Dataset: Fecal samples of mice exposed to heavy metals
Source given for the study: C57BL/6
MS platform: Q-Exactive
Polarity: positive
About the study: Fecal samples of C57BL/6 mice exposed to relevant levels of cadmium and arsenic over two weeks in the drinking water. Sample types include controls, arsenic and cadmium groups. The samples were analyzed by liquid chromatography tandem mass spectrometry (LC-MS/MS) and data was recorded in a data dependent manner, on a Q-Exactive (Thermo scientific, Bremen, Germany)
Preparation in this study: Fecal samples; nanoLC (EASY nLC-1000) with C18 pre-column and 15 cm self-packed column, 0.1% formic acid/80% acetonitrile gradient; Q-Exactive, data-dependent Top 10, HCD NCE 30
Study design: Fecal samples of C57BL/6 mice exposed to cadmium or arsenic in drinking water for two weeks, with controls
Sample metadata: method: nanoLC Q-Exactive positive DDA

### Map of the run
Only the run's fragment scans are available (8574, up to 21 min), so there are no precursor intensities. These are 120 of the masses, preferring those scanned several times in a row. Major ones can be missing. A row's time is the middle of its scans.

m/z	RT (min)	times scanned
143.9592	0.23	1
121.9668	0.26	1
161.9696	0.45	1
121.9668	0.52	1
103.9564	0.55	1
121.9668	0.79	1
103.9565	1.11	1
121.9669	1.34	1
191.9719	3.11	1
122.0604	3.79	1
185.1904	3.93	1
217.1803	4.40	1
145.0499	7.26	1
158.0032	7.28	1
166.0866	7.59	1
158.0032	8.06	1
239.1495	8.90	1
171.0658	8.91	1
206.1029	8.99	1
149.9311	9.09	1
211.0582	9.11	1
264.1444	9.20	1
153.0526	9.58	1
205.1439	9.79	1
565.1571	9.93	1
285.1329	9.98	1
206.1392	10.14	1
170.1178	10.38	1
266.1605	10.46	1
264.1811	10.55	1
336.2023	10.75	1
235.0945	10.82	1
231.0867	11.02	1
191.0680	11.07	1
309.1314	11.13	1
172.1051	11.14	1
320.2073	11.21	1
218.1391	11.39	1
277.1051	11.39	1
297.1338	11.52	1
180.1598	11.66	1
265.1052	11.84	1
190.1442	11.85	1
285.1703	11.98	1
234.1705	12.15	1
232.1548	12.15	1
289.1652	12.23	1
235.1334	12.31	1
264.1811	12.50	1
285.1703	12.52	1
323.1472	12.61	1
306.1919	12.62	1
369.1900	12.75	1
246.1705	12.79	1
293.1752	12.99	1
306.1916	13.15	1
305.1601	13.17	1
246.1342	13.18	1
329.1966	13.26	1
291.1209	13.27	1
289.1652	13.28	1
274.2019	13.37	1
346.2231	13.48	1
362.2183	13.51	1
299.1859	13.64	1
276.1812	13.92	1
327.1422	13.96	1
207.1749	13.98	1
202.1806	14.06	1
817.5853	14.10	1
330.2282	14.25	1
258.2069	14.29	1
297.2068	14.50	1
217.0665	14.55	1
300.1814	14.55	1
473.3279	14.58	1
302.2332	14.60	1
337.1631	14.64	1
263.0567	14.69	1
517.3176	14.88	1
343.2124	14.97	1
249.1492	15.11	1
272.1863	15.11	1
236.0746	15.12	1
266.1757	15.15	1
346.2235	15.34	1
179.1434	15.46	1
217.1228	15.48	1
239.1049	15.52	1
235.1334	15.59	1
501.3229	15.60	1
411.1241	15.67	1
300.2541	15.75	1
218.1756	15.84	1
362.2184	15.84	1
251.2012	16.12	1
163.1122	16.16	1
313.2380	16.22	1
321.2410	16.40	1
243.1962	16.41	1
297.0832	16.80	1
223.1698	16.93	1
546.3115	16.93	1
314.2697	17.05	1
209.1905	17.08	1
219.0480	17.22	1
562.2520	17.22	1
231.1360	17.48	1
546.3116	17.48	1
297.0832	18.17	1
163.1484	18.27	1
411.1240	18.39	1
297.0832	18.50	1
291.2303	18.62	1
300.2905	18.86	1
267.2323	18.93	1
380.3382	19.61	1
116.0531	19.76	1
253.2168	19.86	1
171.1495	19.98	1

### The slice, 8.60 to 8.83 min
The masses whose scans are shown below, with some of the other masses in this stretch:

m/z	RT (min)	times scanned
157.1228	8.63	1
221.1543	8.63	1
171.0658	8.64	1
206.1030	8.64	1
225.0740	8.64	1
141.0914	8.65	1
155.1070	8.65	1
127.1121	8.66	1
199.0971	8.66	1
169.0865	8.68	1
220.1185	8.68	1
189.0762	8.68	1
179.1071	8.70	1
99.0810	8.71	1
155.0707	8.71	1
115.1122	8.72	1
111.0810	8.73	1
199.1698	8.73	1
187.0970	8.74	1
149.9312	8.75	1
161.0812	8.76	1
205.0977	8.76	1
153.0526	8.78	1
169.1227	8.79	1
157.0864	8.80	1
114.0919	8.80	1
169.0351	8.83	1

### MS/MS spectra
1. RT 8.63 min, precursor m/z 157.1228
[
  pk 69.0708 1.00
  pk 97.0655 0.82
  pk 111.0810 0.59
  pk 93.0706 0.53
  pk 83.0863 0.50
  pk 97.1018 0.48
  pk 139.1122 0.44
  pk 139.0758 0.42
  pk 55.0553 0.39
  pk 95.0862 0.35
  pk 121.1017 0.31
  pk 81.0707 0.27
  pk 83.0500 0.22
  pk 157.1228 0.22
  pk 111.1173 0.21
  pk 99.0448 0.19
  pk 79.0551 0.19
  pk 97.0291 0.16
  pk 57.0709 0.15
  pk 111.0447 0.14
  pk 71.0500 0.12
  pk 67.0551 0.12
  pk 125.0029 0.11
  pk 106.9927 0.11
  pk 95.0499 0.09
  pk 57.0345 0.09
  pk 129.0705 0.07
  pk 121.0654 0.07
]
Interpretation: Ion C9H17O2+, likely [M+H]+ of C9H16O2; structure open.
Fragment ions: 55.0553 C4H7+; 57.0345 C3H5O+; 57.0709 C4H9+; 67.0551 C5H7+; 69.0708 C5H9+; 71.0500 C4H7O+; 79.0551 C6H7+; 81.0707 C6H9+; 83.0500 C5H7O+; 83.0863 C6H11+; 93.0706 C7H9+; 95.0499 C6H7O+; 95.0862 C7H11+; 97.0655 C6H9O+; 97.1018 C7H13+; 99.0448 C5H7O2+; 111.0810 C7H11O+; 111.1173 C8H15+; 121.1017 C9H13+; 139.1122 C9H15O+; 157.1228 C9H17O2+ (precursor)

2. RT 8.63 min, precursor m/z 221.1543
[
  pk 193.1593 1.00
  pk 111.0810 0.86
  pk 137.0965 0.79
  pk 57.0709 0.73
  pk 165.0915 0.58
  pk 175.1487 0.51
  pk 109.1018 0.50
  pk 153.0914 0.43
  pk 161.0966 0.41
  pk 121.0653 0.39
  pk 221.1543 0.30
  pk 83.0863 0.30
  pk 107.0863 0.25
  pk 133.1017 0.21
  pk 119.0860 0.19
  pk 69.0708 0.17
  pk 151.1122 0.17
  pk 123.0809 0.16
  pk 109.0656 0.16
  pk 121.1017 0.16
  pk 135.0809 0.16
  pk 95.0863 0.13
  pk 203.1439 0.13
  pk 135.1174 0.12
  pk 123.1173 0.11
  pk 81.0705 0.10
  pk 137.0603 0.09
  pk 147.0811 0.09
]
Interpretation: Ion formula C14H21O2+; adduct and structure open.
Fragment ions: 57.0709 C4H9+; 69.0708 C5H9+; 81.0705 C6H9+; 83.0863 C6H11+; 95.0863 C7H11+; 107.0863 C8H11+; 109.0656 C7H9O+; 109.1018 C8H13+; 111.0810 C7H11O+; 119.0860 C9H11+; 121.0653 C8H9O+; 121.1017 C9H13+; 123.0809 C8H11O+; 123.1173 C9H15+; 133.1017 C10H13+; 135.0809 C9H11O+; 135.1174 C10H15+; 137.0603 C8H9O2+; 137.0965 C9H13O+; 147.0811 C10H11O+; 151.1122 C10H15O+; 153.0914 C9H13O2+; 161.0966 C11H13O+; 165.0915 C10H13O2+; 175.1487 C13H19+; 193.1593 C13H21O+; 203.1439 C14H19O+; 221.1543 C14H21O2+ (precursor)

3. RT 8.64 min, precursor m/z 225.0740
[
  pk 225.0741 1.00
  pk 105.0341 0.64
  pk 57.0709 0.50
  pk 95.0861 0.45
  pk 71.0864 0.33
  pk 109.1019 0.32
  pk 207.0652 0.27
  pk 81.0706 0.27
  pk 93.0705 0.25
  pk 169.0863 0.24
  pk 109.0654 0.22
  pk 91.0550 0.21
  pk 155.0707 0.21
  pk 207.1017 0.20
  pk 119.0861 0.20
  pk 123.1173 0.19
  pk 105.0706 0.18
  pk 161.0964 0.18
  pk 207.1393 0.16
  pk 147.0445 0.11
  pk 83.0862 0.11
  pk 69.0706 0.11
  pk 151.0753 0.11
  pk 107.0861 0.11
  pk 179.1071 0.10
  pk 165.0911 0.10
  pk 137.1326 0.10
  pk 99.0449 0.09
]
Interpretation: Ion C9H14NaO5+, likely [M+Na]+ of C9H14O5; structure open.
Fragment ions: 57.0709 C4H9+; 69.0706 C5H9+; 71.0864 C5H11+; 81.0706 C6H9+; 83.0862 C6H11+; 91.0550 C7H7+; 93.0705 C7H9+; 95.0861 C7H11+; 99.0449 C5H7O2+; 105.0341 C7H5O+; 105.0706 C8H9+; 107.0861 C8H11+; 109.0654 C7H9O+; 147.0445 C9H7O2+; 155.0707 C8H11O3+; 225.0741 C9H14NaO5+ (precursor)

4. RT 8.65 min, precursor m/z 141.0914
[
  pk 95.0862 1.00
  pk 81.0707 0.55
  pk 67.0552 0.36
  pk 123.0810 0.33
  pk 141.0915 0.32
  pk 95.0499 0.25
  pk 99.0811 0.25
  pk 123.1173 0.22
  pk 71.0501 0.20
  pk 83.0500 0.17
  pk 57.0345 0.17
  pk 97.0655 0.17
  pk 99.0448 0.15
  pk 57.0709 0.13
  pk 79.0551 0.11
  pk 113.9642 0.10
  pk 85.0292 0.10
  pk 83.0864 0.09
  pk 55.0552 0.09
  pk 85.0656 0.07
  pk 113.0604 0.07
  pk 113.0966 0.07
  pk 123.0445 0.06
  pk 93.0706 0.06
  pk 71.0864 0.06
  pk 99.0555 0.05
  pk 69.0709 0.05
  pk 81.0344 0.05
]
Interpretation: Ion formula C8H13O2+; adduct and structure open.
Fragment ions: 55.0552 C4H7+; 57.0345 C3H5O+; 57.0709 C4H9+; 67.0552 C5H7+; 69.0709 C5H9+; 71.0501 C4H7O+; 71.0864 C5H11+; 79.0551 C6H7+; 81.0344 C5H5O+; 81.0707 C6H9+; 83.0500 C5H7O+; 83.0864 C6H11+; 85.0292 C4H5O2+; 85.0656 C5H9O+; 93.0706 C7H9+; 95.0499 C6H7O+; 95.0862 C7H11+; 97.0655 C6H9O+; 99.0448 C5H7O2+; 99.0811 C6H11O+; 113.0604 C6H9O2+; 113.0966 C7H13O+; 123.0810 C8H11O+; 141.0915 C8H13O2+ (precursor)

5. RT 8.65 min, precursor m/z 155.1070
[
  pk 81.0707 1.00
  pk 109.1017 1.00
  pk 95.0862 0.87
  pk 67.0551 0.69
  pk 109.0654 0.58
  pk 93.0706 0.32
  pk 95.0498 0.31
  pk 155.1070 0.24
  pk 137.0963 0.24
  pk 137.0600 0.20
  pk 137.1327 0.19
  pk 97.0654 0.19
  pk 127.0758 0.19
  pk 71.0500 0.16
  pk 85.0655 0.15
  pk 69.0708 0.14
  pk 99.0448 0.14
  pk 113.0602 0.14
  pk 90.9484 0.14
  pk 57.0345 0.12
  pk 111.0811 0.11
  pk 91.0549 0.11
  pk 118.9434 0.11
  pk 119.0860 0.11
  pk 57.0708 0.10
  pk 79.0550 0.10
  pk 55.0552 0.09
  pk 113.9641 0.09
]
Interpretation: Ion formula C9H15O2+; adduct and structure open.
Fragment ions: 55.0552 C4H7+; 57.0345 C3H5O+; 57.0708 C4H9+; 67.0551 C5H7+; 69.0708 C5H9+; 71.0500 C4H7O+; 79.0550 C6H7+; 81.0707 C6H9+; 85.0655 C5H9O+; 91.0549 C7H7+; 93.0706 C7H9+; 95.0498 C6H7O+; 95.0862 C7H11+; 97.0654 C6H9O+; 99.0448 C5H7O2+; 109.0654 C7H9O+; 109.1017 C8H13+; 111.0811 C7H11O+; 113.0602 C6H9O2+; 119.0860 C9H11+; 127.0758 C7H11O2+; 137.0963 C9H13O+; 155.1070 C9H15O2+ (precursor)

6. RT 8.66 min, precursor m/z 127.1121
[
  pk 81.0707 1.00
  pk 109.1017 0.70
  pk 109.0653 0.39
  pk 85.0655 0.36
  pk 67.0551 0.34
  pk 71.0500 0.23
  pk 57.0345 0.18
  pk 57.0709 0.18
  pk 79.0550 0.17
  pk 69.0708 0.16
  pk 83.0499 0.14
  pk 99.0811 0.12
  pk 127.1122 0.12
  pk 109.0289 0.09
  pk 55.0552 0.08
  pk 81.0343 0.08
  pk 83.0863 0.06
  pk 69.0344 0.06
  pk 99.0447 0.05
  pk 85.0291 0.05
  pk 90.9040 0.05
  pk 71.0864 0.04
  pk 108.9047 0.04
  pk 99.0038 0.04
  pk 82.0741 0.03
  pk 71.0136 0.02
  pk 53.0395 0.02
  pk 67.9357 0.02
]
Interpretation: Ion C8H15O+, likely [M+H]+ of C8H14O; structure open.
Fragment ions: 55.0552 C4H7+; 57.0345 C3H5O+; 57.0709 C4H9+; 67.0551 C5H7+; 69.0344 C4H5O+; 69.0708 C5H9+; 71.0500 C4H7O+; 71.0864 C5H11+; 79.0550 C6H7+; 81.0707 C6H9+; 83.0499 C5H7O+; 83.0863 C6H11+; 85.0655 C5H9O+; 99.0811 C6H11O+; 109.1017 C8H13+; 127.1122 C8H15O+ (precursor)

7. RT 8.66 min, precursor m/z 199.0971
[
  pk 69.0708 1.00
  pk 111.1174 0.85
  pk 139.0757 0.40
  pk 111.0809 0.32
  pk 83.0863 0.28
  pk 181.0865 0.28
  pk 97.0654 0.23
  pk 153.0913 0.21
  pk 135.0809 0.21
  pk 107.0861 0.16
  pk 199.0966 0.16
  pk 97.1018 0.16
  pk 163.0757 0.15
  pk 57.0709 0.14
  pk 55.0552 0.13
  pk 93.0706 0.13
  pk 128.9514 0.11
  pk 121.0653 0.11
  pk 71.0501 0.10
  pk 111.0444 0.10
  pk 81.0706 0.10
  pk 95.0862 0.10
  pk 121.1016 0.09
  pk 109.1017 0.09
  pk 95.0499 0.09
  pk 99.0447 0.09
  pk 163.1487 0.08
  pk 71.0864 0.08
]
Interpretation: Ion formula C10H15O4+; adduct and structure open.
Fragment ions: 55.0552 C4H7+; 57.0709 C4H9+; 69.0708 C5H9+; 71.0501 C4H7O+; 71.0864 C5H11+; 81.0706 C6H9+; 83.0863 C6H11+; 93.0706 C7H9+; 95.0499 C6H7O+; 95.0862 C7H11+; 97.0654 C6H9O+; 97.1018 C7H13+; 99.0447 C5H7O2+; 107.0861 C8H11+; 109.1017 C8H13+; 111.0444 C6H7O2+; 111.0809 C7H11O+; 111.1174 C8H15+; 121.0653 C8H9O+; 121.1016 C9H13+; 135.0809 C9H11O+; 139.0757 C8H11O2+; 153.0913 C9H13O2+; 163.0757 C10H11O2+; 181.0865 C10H13O3+; 199.0966 C10H15O4+ (precursor)

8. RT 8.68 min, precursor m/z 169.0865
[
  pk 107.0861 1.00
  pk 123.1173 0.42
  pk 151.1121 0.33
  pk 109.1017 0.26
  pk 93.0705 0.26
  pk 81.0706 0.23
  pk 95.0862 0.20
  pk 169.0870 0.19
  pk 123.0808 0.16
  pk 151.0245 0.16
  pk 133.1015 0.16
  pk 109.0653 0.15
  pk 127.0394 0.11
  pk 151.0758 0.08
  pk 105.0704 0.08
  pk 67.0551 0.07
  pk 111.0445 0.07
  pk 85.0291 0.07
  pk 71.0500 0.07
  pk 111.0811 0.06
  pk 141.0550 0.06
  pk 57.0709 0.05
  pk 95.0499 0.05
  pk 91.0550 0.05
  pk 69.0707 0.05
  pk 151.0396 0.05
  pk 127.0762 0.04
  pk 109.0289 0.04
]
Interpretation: Ion C9H13O3+, likely [M+H]+ of C9H12O3; structure open.
Fragment ions: 57.0709 C4H9+; 67.0551 C5H7+; 69.0707 C5H9+; 71.0500 C4H7O+; 81.0706 C6H9+; 85.0291 C4H5O2+; 91.0550 C7H7+; 93.0705 C7H9+; 95.0499 C6H7O+; 95.0862 C7H11+; 105.0704 C8H9+; 107.0861 C8H11+; 109.0653 C7H9O+; 111.0445 C6H7O2+; 111.0811 C7H11O+; 123.0808 C8H11O+; 127.0394 C6H7O3+; 127.0762 C7H11O2+; 141.0550 C7H9O3+; 151.0758 C9H11O2+; 169.0870 C9H13O3+ (precursor)

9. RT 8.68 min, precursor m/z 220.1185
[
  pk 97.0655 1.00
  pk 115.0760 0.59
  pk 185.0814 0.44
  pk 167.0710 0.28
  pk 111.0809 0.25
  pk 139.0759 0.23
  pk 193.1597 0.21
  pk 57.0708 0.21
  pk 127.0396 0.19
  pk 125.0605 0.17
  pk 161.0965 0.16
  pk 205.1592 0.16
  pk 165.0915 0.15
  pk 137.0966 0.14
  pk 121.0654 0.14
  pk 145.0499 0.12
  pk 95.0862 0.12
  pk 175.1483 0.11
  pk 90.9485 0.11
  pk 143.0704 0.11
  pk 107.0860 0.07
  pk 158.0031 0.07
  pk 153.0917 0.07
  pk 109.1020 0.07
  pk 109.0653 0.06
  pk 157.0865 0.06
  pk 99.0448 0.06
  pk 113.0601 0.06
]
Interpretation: Comes out with scan 3, and together they fit one molecule, C9H14O5, as [M+Na]+ there and [M+NH4]+ here. That would make the ion C9H18NO5+.
Fragment ions: 57.0708 C4H9+; 95.0862 C7H11+; 97.0655 C6H9O+; 99.0448 C5H7O2+; 107.0860 C8H11+; 109.0653 C7H9O+; 109.1020 C8H13+; 111.0809 C7H11O+; 113.0601 C6H9O2+; 115.0760 C6H11O2+; 121.0654 C8H9O+; 125.0605 C7H9O2+; 127.0396 C6H7O3+; 139.0759 C8H11O2+; 143.0704 C7H11O3+; 145.0499 C6H9O4+; 157.0865 C8H13O3+; 167.0710 C9H11O3+; 185.0814 C9H13O4+

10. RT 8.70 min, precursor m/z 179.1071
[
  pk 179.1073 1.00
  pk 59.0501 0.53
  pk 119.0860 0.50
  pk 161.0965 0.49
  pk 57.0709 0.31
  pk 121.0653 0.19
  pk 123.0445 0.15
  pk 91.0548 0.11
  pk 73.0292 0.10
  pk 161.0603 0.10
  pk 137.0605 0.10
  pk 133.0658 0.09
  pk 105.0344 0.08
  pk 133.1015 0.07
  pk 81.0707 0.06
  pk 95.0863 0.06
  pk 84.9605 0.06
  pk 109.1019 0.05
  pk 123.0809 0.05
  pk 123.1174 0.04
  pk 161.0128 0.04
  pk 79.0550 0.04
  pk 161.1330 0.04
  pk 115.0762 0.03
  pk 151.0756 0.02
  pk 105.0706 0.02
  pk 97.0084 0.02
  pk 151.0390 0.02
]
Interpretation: Ion formula C11H15O2+; adduct and structure open.
Fragment ions: 57.0709 C4H9+; 59.0501 C3H7O+; 73.0292 C3H5O2+; 79.0550 C6H7+; 81.0707 C6H9+; 91.0548 C7H7+; 95.0863 C7H11+; 105.0344 C7H5O+; 105.0706 C8H9+; 109.1019 C8H13+; 115.0762 C6H11O2+; 119.0860 C9H11+; 121.0653 C8H9O+; 123.0445 C7H7O2+; 123.0809 C8H11O+; 123.1174 C9H15+; 133.0658 C9H9O+; 133.1015 C10H13+; 137.0605 C8H9O2+; 151.0756 C9H11O2+; 161.0965 C11H13O+; 179.1073 C11H15O2+ (precursor)

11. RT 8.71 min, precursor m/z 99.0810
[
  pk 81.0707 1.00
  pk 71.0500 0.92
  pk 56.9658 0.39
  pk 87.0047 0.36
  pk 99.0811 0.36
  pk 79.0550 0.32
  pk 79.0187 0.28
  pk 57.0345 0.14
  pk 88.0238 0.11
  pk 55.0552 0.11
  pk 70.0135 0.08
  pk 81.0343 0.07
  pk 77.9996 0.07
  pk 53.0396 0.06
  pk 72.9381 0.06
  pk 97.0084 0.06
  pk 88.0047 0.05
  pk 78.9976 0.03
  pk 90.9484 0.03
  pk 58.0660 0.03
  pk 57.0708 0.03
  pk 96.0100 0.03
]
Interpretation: Ion formula C6H11O+; adduct and structure open.
Fragment ions: 53.0396 C4H5+; 55.0552 C4H7+; 57.0345 C3H5O+; 71.0500 C4H7O+; 81.0707 C6H9+; 99.0811 C6H11O+ (precursor)

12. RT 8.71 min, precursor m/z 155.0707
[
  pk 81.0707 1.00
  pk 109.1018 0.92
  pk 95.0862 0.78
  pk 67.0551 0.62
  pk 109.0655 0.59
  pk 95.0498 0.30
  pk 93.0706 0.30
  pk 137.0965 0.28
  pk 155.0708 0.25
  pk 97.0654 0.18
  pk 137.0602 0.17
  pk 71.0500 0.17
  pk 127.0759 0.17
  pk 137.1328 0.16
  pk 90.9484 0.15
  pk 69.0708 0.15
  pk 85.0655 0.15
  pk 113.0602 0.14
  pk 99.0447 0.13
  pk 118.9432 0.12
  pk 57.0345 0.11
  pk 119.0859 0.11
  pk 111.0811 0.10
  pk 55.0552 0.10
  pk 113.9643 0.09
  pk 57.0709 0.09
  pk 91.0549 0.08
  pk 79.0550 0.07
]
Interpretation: Ion formula C8H11O3+; adduct and structure open.
Fragment ions: 55.0552 C4H7+; 57.0345 C3H5O+; 57.0709 C4H9+; 67.0551 C5H7+; 69.0708 C5H9+; 71.0500 C4H7O+; 79.0550 C6H7+; 81.0707 C6H9+; 85.0655 C5H9O+; 91.0549 C7H7+; 93.0706 C7H9+; 95.0498 C6H7O+; 97.0654 C6H9O+; 99.0447 C5H7O2+; 109.0655 C7H9O+; 111.0811 C7H11O+; 113.0602 C6H9O2+; 127.0759 C7H11O2+; 137.0602 C8H9O2+; 155.0708 C8H11O3+ (precursor)

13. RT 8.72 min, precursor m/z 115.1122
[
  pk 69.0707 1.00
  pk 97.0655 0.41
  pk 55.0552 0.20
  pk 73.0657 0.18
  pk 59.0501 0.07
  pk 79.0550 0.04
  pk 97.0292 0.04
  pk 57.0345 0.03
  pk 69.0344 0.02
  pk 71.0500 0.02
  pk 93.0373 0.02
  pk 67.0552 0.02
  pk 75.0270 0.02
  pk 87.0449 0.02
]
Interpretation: Ion C7H15O+, likely [M+H]+ of C7H14O; structure open.
Fragment ions: 55.0552 C4H7+; 59.0501 C3H7O+; 69.0707 C5H9+; 73.0657 C4H9O+

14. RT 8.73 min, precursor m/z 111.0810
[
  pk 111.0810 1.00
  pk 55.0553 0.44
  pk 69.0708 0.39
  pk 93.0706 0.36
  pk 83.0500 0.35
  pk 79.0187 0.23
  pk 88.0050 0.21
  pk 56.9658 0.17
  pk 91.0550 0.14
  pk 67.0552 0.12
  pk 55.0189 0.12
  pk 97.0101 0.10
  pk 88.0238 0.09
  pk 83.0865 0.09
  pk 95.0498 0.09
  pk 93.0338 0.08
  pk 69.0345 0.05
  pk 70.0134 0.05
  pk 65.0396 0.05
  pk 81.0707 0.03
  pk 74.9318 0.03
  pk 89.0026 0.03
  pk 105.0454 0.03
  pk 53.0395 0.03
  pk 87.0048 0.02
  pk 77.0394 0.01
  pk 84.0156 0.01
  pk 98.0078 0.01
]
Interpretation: Ion formula C7H11O+; adduct and structure open.
Fragment ions: 53.0395 C4H5+; 55.0189 C3H3O+; 55.0553 C4H7+; 65.0396 C5H5+; 67.0552 C5H7+; 69.0345 C4H5O+; 69.0708 C5H9+; 81.0707 C6H9+; 83.0500 C5H7O+; 83.0865 C6H11+; 93.0706 C7H9+; 95.0498 C6H7O+; 111.0810 C7H11O+ (precursor)

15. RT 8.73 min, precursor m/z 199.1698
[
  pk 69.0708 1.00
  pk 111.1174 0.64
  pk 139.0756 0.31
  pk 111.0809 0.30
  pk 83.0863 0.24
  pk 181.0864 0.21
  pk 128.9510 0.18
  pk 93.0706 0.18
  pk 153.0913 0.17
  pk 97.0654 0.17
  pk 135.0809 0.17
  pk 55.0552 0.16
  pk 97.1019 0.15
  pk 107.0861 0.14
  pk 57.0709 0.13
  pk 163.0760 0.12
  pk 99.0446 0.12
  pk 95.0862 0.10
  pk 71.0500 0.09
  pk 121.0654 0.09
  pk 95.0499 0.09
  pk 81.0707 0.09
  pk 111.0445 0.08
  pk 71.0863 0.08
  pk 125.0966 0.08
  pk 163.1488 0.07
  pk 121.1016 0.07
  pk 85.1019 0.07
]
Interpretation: Ion formula C12H23O2+; adduct and structure open.
Fragment ions: 55.0552 C4H7+; 57.0709 C4H9+; 69.0708 C5H9+; 71.0500 C4H7O+; 71.0863 C5H11+; 81.0707 C6H9+; 83.0863 C6H11+; 85.1019 C6H13+; 93.0706 C7H9+; 95.0499 C6H7O+; 95.0862 C7H11+; 97.0654 C6H9O+; 97.1019 C7H13+; 99.0446 C5H7O2+; 107.0861 C8H11+; 111.0809 C7H11O+; 111.1174 C8H15+; 121.1016 C9H13+; 125.0966 C8H13O+; 163.1488 C12H19+
Possible structures for C12H22O2 [M+H]+ (probability): 5-Dodecanolide, CCCCCCCC1CCCC(=O)O1 (0.25); 5,5-dibutyloxolan-2-one, CCCCC1(CCCC)CCC(=O)O1 (0.04); other (0.71)

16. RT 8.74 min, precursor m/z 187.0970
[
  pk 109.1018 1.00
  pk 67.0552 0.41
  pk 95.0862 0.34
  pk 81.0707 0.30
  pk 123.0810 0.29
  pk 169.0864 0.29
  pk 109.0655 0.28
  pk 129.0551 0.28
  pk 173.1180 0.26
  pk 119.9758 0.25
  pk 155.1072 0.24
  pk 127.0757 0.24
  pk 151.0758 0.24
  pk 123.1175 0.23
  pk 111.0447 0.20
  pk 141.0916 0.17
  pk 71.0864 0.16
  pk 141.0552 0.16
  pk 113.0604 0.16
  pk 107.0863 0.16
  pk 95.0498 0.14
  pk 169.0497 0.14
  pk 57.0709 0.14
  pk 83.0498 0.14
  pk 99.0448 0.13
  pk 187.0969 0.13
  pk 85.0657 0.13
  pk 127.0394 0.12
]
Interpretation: Ion formula C9H15O4+; adduct and structure open.
Fragment ions: 57.0709 C4H9+; 67.0552 C5H7+; 71.0864 C5H11+; 81.0707 C6H9+; 83.0498 C5H7O+; 85.0657 C5H9O+; 95.0498 C6H7O+; 95.0862 C7H11+; 99.0448 C5H7O2+; 107.0863 C8H11+; 109.0655 C7H9O+; 109.1018 C8H13+; 111.0447 C6H7O2+; 113.0604 C6H9O2+; 123.0810 C8H11O+; 127.0394 C6H7O3+; 127.0757 C7H11O2+; 129.0551 C6H9O3+; 141.0552 C7H9O3+; 141.0916 C8H13O2+; 151.0758 C9H11O2+; 169.0864 C9H13O3+; 187.0969 C9H15O4+ (precursor)

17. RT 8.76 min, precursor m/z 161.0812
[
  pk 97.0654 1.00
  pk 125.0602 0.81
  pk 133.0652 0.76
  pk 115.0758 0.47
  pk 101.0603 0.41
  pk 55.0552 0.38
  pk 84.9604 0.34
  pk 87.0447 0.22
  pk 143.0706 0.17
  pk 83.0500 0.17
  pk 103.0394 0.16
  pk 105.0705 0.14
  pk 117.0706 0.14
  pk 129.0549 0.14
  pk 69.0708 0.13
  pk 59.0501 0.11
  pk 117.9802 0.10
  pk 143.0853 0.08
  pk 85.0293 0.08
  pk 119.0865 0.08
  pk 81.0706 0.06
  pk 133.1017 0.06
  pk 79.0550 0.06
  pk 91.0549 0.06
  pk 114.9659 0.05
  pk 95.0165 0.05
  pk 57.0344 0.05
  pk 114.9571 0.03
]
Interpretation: Ion C7H13O4+, likely [M+H]+ of C7H12O4; structure open.
Fragment ions: 55.0552 C4H7+; 57.0344 C3H5O+; 59.0501 C3H7O+; 69.0708 C5H9+; 79.0550 C6H7+; 81.0706 C6H9+; 83.0500 C5H7O+; 85.0293 C4H5O2+; 87.0447 C4H7O2+; 97.0654 C6H9O+; 101.0603 C5H9O2+; 103.0394 C4H7O3+; 115.0758 C6H11O2+; 125.0602 C7H9O2+; 129.0549 C6H9O3+; 143.0706 C7H11O3+

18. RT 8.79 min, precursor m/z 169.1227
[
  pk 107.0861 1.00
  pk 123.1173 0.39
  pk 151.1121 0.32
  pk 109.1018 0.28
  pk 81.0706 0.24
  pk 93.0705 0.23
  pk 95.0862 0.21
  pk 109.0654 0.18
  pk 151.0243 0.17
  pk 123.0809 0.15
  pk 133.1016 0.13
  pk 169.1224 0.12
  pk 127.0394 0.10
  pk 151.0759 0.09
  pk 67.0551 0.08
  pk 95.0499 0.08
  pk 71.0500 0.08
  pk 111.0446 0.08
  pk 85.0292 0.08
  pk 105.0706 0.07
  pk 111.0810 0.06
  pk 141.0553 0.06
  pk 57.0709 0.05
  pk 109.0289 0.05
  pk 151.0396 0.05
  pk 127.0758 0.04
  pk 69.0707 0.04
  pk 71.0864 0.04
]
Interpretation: Ion formula C10H17O2+; adduct and structure open.
Fragment ions: 57.0709 C4H9+; 67.0551 C5H7+; 71.0500 C4H7O+; 81.0706 C6H9+; 85.0292 C4H5O2+; 93.0705 C7H9+; 95.0499 C6H7O+; 95.0862 C7H11+; 105.0706 C8H9+; 107.0861 C8H11+; 109.0654 C7H9O+; 109.1018 C8H13+; 111.0446 C6H7O2+; 111.0810 C7H11O+; 123.0809 C8H11O+; 123.1173 C9H15+; 127.0758 C7H11O2+; 133.1016 C10H13+; 151.1121 C10H15O+; 169.1224 C10H17O2+ (precursor)

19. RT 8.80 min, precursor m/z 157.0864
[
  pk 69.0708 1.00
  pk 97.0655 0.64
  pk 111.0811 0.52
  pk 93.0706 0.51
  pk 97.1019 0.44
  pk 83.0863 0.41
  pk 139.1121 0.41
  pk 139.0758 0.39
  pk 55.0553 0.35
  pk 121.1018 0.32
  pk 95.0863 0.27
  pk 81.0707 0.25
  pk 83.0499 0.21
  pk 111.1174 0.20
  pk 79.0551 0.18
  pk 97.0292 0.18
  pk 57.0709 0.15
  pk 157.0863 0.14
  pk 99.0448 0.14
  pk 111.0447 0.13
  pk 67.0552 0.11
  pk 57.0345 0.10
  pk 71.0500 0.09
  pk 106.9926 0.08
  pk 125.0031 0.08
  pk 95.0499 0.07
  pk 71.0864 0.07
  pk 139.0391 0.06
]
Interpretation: Ion formula C8H13O3+; adduct and structure open.
Fragment ions: 55.0553 C4H7+; 57.0345 C3H5O+; 57.0709 C4H9+; 67.0552 C5H7+; 69.0708 C5H9+; 71.0500 C4H7O+; 71.0864 C5H11+; 79.0551 C6H7+; 81.0707 C6H9+; 83.0499 C5H7O+; 83.0863 C6H11+; 93.0706 C7H9+; 95.0499 C6H7O+; 95.0863 C7H11+; 97.0292 C5H5O2+; 97.0655 C6H9O+; 99.0448 C5H7O2+; 111.0447 C6H7O2+; 111.0811 C7H11O+; 139.0758 C8H11O2+; 157.0863 C8H13O3+ (precursor)

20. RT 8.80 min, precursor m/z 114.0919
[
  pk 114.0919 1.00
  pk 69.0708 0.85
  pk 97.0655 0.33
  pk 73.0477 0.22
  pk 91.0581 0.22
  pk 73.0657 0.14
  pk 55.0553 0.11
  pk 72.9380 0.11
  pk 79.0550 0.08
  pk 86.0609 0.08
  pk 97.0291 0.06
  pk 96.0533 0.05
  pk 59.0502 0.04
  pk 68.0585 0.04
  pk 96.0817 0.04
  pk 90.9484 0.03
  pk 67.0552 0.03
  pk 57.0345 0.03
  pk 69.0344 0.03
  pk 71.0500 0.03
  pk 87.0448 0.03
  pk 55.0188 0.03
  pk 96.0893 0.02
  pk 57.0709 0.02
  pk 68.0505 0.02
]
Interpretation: Ion formula C6H12NO+; adduct and structure open.
Fragment ions: 55.0553 C4H7+; 59.0502 C3H7O+; 67.0552 C5H7+; 69.0708 C5H9+; 73.0657 C4H9O+; 79.0550 C6H7+; 86.0609 C4H8NO+; 96.0817 C6H10N+; 97.0655 C6H9O+; 114.0919 C6H12NO+ (precursor)

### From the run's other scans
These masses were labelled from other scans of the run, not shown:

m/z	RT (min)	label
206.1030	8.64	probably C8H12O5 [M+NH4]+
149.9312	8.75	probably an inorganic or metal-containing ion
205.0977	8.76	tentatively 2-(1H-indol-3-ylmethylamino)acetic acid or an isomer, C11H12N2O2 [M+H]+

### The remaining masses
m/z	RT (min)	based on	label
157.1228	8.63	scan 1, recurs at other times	probably C9H16O2 [M+H]+ (perhaps background, or a peak's tail)
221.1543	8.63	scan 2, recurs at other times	C14H21O2+ (perhaps background, or a peak's tail)
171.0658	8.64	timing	probably [M+H-H2O]+ of the molecule that gives 206.1030 (C8H12O5)
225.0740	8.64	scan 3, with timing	probably [M+Na]+ of the molecule that gives 220.1185 (C9H14O5)
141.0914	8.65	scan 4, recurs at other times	C8H13O2+ (perhaps background, or a peak's tail)
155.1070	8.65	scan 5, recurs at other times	C9H15O2+ (perhaps background, or a peak's tail)
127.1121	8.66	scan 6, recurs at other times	probably C8H14O [M+H]+ (perhaps background, or a peak's tail)
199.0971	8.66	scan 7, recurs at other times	C10H15O4+ (perhaps background, or a peak's tail)
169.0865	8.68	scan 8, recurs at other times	probably C9H12O3 [M+H]+ (perhaps background, or a peak's tail)
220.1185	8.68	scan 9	probably C9H14O5 [M+NH4]+
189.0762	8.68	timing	probably [M+H]+ of the molecule that gives 206.1030 (C8H12O5)
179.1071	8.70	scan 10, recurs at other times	C11H15O2+ (perhaps background, or a peak's tail)
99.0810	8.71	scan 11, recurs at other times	C6H11O+ (perhaps background, or a peak's tail)
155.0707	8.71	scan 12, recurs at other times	C8H11O3+ (perhaps background, or a peak's tail)
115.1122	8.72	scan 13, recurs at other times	probably C7H14O [M+H]+ (perhaps background, or a peak's tail)
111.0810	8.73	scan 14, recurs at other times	C7H11O+ (perhaps background, or a peak's tail)
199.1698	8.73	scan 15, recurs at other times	C12H23O2+ (perhaps background, or a peak's tail)
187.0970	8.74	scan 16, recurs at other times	C9H15O4+ (perhaps background, or a peak's tail)
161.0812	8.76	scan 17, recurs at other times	probably C7H12O4 [M+H]+ (perhaps background, or a peak's tail)
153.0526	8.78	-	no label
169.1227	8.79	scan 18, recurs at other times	C10H17O2+ (perhaps background, or a peak's tail)
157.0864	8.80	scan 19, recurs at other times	C8H13O3+ (perhaps background, or a peak's tail)
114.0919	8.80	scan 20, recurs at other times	C6H12NO+ (perhaps background, or a peak's tail)
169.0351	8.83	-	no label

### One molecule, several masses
- At 8.64 min, 3 masses probably come from one molecule, C8H12O5: 206.1030 [M+NH4]+, 189.0762 [M+H]+ and 171.0658 [M+H-H2O]+.
- At 8.68 min, 2 masses probably come from one molecule, C9H14O5: 220.1185 [M+NH4]+ and 225.0740 [M+Na]+.